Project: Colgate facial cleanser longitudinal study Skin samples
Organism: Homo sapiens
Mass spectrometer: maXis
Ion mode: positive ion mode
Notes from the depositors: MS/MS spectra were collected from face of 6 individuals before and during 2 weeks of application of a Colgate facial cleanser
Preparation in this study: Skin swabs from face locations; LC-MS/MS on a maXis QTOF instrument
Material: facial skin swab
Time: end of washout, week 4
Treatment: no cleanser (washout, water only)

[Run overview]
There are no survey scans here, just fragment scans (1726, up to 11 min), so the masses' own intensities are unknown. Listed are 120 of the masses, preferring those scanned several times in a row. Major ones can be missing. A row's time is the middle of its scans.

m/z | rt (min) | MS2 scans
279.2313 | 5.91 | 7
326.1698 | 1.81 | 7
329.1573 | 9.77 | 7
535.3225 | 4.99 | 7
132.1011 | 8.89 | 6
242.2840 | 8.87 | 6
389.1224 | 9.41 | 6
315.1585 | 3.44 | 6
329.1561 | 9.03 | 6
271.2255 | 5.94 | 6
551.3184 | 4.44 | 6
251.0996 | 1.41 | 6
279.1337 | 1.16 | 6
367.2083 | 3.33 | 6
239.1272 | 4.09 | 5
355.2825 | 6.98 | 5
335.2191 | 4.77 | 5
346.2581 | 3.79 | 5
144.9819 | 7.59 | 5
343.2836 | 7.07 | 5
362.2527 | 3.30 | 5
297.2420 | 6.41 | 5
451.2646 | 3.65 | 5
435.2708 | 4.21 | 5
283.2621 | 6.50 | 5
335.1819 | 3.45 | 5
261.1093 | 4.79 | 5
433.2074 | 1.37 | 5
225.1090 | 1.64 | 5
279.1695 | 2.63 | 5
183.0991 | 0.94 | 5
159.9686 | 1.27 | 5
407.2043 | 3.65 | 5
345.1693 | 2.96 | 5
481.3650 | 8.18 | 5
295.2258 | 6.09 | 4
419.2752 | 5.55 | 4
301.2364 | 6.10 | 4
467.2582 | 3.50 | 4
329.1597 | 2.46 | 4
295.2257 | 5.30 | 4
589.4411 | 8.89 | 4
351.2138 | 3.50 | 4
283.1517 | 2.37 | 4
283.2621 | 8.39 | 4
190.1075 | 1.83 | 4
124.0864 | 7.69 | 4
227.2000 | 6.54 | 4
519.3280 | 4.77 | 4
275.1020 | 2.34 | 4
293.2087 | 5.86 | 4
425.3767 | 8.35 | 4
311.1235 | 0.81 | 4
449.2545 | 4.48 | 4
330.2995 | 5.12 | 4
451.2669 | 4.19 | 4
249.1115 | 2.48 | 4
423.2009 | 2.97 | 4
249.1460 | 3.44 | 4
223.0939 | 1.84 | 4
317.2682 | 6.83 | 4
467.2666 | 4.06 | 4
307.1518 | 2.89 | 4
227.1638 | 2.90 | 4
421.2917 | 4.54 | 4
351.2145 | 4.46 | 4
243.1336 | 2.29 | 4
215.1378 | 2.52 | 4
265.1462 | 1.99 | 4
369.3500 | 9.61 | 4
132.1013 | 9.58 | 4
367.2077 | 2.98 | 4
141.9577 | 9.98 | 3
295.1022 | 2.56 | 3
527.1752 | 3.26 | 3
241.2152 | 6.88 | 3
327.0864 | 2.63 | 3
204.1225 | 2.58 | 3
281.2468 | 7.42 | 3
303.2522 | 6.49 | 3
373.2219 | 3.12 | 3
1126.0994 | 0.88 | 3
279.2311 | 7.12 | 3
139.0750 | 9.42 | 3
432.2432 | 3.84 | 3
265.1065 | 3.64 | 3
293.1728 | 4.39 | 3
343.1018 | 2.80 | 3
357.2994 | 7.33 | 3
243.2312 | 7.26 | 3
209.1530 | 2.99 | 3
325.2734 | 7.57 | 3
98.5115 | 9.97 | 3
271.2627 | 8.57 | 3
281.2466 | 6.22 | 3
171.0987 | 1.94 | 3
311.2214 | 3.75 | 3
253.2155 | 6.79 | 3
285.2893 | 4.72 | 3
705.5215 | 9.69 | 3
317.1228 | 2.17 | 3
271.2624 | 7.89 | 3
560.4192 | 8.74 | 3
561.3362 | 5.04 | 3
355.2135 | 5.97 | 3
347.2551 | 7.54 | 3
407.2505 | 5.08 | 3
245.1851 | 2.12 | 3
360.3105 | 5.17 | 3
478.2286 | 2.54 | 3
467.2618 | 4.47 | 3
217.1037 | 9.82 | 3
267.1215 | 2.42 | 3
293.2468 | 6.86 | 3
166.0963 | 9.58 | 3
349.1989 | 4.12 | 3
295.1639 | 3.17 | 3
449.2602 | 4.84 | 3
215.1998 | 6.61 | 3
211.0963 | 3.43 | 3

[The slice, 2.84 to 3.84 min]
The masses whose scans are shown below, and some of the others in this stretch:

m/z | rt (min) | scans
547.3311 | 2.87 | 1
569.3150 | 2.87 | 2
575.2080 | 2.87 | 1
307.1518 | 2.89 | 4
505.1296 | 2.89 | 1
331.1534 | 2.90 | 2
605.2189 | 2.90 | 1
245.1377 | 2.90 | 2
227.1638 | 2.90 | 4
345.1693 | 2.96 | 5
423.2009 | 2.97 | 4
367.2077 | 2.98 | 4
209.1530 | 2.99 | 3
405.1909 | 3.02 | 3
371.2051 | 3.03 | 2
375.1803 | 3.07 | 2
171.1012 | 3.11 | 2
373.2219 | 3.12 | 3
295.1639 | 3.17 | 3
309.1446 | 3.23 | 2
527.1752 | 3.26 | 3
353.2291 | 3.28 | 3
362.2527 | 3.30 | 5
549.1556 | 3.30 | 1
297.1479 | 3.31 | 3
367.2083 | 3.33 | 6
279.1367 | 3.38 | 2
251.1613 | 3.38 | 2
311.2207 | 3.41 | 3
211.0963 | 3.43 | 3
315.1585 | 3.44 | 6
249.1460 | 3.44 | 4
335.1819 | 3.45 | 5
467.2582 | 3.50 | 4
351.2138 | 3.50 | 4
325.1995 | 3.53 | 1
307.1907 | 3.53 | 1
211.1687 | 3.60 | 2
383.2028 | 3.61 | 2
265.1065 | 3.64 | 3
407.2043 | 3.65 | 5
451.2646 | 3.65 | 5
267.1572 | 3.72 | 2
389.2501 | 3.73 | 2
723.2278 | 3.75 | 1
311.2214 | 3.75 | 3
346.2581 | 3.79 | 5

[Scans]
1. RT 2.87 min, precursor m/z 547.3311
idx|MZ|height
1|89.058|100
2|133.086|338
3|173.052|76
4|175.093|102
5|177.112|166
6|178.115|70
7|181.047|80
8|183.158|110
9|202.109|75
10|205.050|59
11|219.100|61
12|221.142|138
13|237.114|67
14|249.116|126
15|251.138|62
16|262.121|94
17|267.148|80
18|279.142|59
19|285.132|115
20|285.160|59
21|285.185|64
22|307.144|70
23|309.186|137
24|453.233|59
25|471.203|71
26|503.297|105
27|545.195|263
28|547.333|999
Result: The ion is C24H51O13+. A better scan would help confirm this.

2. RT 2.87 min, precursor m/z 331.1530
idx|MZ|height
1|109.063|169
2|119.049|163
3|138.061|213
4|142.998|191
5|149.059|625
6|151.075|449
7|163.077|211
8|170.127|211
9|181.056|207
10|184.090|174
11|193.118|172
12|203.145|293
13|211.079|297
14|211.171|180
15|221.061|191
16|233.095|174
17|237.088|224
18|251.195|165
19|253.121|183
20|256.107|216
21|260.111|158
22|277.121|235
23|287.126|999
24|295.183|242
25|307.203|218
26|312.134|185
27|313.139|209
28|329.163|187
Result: The ion is C19H23O5+.

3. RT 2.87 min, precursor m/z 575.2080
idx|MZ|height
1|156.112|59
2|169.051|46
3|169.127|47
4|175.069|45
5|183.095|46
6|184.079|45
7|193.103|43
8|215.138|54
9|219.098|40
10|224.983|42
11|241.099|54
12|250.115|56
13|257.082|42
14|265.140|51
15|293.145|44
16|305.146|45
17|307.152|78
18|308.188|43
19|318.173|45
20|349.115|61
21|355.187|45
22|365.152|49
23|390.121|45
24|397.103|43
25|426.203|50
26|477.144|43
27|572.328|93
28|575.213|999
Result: Tentative composition C27H36NaO12+. A better scan would help confirm this.

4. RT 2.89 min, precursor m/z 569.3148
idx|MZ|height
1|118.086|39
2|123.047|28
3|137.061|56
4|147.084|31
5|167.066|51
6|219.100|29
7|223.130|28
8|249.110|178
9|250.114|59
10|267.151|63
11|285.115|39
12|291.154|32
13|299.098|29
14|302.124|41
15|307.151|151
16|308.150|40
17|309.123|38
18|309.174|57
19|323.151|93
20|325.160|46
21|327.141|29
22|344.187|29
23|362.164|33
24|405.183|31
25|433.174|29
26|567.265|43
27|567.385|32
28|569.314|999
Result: Tentative composition C24H50NaO13+. This ion alone may not settle the call.

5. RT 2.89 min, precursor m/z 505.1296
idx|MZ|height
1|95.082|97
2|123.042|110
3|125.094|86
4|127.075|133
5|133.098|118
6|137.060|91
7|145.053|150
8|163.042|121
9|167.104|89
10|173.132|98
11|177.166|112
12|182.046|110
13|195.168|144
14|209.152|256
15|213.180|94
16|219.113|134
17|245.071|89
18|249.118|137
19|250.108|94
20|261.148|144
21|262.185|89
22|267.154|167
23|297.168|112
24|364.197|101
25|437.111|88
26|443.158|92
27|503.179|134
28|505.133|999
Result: Tentative composition C22H26NaO12+. A better scan would help confirm this.

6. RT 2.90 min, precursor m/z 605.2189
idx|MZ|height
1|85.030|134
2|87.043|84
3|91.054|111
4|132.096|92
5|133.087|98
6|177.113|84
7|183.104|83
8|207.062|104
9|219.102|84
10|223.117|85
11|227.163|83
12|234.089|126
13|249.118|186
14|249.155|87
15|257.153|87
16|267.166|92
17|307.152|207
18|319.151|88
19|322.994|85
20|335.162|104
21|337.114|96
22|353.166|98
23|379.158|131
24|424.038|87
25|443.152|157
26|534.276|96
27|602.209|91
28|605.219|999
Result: Tentatively Lyoniresinol 9'-glucoside, COc1cc(C2c3c(cc(OC)c(O)c3OC)CC(CO)C2COC2OC(CO)C(O)C(O)C2O)cc(OC)c1O or a related isomer (C28H38O13, [M+Na]+). A better scan would help confirm this.
Peaks: 87.043: C4H7O2+; 91.054: C7H7+; 177.113: C8H17O4+; 207.062: C9H12NaO4+; 219.102: C13H15O3+; 223.117: C9H19O6+; 257.153: C17H21O2+; 319.151: C16H24NaO5+; 337.114: C13H21O10+; 605.219: C28H38NaO13+ precursor

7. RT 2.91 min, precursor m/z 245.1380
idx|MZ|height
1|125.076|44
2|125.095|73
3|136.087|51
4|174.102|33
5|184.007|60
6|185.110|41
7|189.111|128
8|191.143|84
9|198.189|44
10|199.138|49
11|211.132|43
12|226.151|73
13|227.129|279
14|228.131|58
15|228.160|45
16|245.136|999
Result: Tentative composition C12H21O5+. A better scan would help confirm this.

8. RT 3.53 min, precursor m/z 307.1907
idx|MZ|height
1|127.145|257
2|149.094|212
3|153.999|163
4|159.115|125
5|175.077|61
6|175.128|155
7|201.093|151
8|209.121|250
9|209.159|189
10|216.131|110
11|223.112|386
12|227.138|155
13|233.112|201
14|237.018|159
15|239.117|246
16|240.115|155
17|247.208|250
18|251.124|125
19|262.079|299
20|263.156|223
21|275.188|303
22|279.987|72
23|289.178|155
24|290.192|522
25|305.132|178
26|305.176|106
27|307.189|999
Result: Tentative composition C18H27O4+. A better scan would help confirm this. Much of the strong signal is not assigned to this ion.

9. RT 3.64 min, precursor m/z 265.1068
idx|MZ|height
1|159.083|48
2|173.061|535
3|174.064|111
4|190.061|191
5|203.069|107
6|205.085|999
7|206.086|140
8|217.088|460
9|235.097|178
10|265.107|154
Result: The ion is C14H17O5+. A better scan would help confirm this.
Ranked candidates for C14H16O5 [M+H]+: 0.12 COC(=O)C1=C(O)CCc2c1ccc(OC)c2OC; 0.03 2-(3,4-dimethoxyphenyl)-4-methoxy-2,3-dihydropyran-6-one, COC1=CC(=O)OC(c2ccc(OC)c(OC)c2)C1; 0.85 something else
Peaks: 173.061: C11H9O2+; 203.069: C12H11O3+; 205.085: C12H13O3+; 235.097: C13H15O4+; 265.107: C14H17O5+ precursor

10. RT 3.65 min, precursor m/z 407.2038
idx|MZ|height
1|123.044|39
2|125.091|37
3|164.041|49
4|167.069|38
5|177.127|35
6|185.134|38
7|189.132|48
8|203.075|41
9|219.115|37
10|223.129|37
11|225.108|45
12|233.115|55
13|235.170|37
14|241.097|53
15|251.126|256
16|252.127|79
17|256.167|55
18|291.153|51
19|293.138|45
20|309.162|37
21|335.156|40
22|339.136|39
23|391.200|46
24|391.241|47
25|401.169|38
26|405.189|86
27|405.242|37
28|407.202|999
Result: No confident formula. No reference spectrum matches.

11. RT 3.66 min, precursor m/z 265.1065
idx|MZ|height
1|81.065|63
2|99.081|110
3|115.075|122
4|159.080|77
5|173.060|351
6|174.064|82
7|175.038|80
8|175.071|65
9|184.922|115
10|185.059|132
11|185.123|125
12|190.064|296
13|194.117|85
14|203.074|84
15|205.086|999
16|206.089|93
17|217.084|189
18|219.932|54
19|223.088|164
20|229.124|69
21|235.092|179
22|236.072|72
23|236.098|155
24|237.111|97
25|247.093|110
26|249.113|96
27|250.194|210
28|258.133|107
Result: Ion C14H17O5+, likely [M+H]+ of C14H16O5; structure open.
Ranked candidates for C14H16O5 [M+H]+: 0.10 COC(=O)C1=C(O)CCc2c1ccc(OC)c2OC; 0.03 4-acetyl-5-(3,4-dimethoxyphenyl)oxolan-2-one, COc1ccc(C2OC(=O)CC2C(C)=O)cc1OC; 0.87 something else
Peaks: 99.081: C6H11O+; 115.075: C6H11O2+; 159.080: C11H11O+; 173.060: C11H9O2+; 175.038: C10H7O3+; 185.059: C12H9O2+; 205.086: C12H13O3+; 217.084: C13H13O3+; 237.111: C13H17O4+

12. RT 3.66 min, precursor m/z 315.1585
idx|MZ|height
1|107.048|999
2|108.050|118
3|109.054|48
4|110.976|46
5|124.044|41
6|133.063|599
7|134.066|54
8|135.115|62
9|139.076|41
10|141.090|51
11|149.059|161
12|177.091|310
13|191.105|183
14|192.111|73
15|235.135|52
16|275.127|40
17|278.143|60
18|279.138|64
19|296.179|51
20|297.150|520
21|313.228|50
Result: Tentatively Platyphyllonol, O=C(CCc1ccc(O)cc1)CC(O)CCc1ccc(O)cc1 or a related isomer (C19H22O4, [M+H]+).
Ranked candidates for C19H22O4 [M+H]+: 0.35 Platyphyllonol, O=C(CCc1ccc(O)cc1)CC(O)CCc1ccc(O)cc1; 0.65 something else
Peaks: 107.048: C7H7O+; 135.115: C10H15+; 139.076: C8H11O2+; 141.090: C8H13O2+; 149.059: C9H9O2+; 177.091: C11H13O2+; 191.105: C12H15O2+; 275.127: C16H19O4+; 279.138: C19H19O2+; 297.150: C19H21O3+

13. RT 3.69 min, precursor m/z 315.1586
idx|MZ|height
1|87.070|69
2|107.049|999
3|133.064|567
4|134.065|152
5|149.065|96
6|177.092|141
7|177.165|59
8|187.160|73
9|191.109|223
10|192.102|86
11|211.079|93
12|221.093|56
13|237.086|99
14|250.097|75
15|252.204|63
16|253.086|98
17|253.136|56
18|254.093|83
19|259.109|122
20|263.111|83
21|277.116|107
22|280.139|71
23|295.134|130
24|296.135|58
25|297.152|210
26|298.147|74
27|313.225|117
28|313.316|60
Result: Ion C19H23O4+, likely [M+H]+ of C19H22O4; structure open.
Peaks: 107.049: C7H7O+; 133.064: C9H9O+; 177.092: C11H13O2+; 253.086: C16H13O3+

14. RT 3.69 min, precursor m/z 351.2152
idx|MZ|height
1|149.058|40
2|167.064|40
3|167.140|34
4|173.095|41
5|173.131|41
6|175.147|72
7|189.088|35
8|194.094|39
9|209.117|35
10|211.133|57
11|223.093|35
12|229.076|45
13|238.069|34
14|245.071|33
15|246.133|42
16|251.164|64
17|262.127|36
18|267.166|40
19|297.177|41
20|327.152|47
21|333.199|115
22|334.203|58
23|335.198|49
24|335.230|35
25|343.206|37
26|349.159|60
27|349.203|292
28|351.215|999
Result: Ion C20H31O5+, likely [M+H]+ of C20H30O5; structure open.

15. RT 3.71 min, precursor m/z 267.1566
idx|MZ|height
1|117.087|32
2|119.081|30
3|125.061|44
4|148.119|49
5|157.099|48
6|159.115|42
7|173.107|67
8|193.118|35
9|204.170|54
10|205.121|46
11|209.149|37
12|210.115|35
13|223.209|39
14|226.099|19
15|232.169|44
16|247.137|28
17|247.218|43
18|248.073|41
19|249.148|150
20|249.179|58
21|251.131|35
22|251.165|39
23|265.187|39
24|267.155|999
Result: Small ions: 119.081 C4H11N2O2+. No confident formula. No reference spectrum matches.

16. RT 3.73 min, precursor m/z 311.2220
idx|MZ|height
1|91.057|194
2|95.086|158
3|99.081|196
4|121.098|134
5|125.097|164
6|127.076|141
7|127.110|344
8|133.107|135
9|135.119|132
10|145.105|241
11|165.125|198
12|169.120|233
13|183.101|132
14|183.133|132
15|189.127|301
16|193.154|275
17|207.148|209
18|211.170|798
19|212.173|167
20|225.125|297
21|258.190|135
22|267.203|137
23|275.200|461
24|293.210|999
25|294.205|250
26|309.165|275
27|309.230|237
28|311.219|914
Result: Ion C18H31O4+, likely [M+H]+ of C18H30O4; structure open. Much of the strong signal is not assigned to this ion.

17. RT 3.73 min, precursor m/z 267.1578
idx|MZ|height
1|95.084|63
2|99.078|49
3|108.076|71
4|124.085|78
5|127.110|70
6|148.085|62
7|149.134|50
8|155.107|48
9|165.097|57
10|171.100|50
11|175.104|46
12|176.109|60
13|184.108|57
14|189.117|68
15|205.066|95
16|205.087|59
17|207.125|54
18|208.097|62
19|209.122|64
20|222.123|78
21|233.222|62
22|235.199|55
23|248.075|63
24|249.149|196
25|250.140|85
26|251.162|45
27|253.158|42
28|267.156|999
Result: Ion C15H23O4+, likely [M+H]+ of C15H22O4; structure open.

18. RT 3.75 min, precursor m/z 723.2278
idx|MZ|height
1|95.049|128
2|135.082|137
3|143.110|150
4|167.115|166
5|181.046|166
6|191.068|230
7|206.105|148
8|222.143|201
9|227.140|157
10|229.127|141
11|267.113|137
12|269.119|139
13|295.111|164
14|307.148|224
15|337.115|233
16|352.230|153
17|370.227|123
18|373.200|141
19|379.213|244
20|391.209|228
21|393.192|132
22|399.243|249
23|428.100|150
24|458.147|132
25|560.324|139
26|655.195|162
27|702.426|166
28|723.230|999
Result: Ion C35H40NaO15+, likely [M+Na]+ of C35H40O15; structure open. This ion alone may not settle the call.
Peaks: 95.049: C6H7O+; 181.046: C7H10NaO4+; 191.068: C9H12NaO3+; 227.140: C14H20NaO+; 269.119: C17H17O3+; 307.148: C24H19+; 337.115: C13H21O10+; 379.213: C21H31O6+; 393.192: C21H29O7+; 655.195: C31H36NaO14+; 723.230: C35H40NaO15+ precursor

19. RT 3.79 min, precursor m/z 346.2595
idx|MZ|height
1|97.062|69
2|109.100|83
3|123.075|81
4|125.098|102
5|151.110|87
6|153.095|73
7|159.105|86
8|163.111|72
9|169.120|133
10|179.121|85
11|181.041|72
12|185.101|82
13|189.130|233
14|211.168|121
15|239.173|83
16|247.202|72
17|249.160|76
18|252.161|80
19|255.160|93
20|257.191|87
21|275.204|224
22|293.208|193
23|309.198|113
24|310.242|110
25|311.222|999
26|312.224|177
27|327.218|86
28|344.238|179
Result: Tentative composition C18H36NO5+. Much of the strong signal is not assigned to this ion.

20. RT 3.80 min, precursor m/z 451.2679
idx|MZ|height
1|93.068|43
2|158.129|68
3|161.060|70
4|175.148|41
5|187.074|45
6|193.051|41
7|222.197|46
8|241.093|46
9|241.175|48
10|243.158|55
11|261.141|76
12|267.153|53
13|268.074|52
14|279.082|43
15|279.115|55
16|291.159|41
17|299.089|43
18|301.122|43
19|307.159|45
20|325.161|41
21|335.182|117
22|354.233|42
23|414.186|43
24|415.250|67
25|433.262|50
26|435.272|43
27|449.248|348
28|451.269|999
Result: No confident formula. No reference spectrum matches.

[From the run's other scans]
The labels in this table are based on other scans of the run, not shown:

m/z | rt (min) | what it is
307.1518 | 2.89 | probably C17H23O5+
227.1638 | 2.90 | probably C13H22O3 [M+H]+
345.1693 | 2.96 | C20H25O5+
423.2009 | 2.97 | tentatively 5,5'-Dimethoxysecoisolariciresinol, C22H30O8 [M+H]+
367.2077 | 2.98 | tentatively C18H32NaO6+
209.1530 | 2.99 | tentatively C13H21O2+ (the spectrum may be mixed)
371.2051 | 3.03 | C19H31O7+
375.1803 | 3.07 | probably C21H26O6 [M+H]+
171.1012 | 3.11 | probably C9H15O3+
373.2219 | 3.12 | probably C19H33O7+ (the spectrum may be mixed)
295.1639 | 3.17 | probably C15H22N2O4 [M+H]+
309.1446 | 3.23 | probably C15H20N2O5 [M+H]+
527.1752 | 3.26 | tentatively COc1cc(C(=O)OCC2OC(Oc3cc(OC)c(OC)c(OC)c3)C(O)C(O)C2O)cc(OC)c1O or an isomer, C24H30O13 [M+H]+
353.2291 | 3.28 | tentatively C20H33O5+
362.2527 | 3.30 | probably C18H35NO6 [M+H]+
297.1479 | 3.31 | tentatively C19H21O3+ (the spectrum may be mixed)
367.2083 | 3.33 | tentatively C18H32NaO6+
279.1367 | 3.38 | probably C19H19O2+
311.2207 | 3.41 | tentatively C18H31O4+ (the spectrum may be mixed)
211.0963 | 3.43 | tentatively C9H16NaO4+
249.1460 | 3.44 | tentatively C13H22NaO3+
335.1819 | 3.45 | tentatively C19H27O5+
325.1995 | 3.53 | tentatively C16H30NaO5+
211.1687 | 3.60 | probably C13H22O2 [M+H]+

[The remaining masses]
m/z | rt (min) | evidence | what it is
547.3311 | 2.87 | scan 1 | probably C24H51O13+, in a PEG-type series, so probably a contaminant
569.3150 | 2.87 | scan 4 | tentatively C24H50NaO13+
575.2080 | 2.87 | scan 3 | tentatively C27H36NaO12+
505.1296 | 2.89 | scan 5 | tentatively C22H26NaO12+
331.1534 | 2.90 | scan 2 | probably C19H23O5+
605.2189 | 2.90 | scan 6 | tentatively Lyoniresinol 9'-glucoside or an isomer, C28H38O13 [M+Na]+
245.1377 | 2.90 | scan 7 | tentatively C12H21O5+
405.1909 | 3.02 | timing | probably [M+H-H2O]+ of the molecule that gives 423.2009 (tentatively 5,5'-Dimethoxysecoisolariciresinol)
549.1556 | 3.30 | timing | probably [M+Na]+ of the molecule that gives 527.1752 (C24H30O13)
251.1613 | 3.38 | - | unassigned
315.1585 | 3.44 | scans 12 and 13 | tentatively Platyphyllonol or an isomer, C19H22O4 [M+H]+
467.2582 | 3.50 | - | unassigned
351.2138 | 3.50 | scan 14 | probably C20H30O5 [M+H]+
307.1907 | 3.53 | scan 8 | tentatively C18H27O4+ (the spectrum may be mixed)
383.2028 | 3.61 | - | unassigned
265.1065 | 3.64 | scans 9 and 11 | probably C14H16O5 [M+H]+
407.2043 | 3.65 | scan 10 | unassigned
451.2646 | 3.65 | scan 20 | unassigned
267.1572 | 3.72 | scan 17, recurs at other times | probably C15H22O4 [M+H]+ (perhaps background, or a peak's tail)
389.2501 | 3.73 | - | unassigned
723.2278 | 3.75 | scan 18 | probably C35H40O15 [M+Na]+
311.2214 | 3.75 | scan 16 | probably C18H30O4 [M+H]+ (the spectrum may be mixed)
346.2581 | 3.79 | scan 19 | tentatively C18H36NO5+ (the spectrum may be mixed)

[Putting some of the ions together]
- At 2.97 min, 2 masses probably come from one molecule, tentatively 5,5'-Dimethoxysecoisolariciresinol (C22H30O8): 423.2009 [M+H]+ and 405.1909 [M+H-H2O]+.
- At 3.26 min, 2 masses probably come from one molecule, tentatively COc1cc(C(=O)OCC2OC(Oc3cc(OC)c(OC)c(OC)c3)C(O)C(O)C2O)cc(OC)c1O or an isomer (C24H30O13): 527.1752 [M+H]+ and 549.1556 [M+Na]+.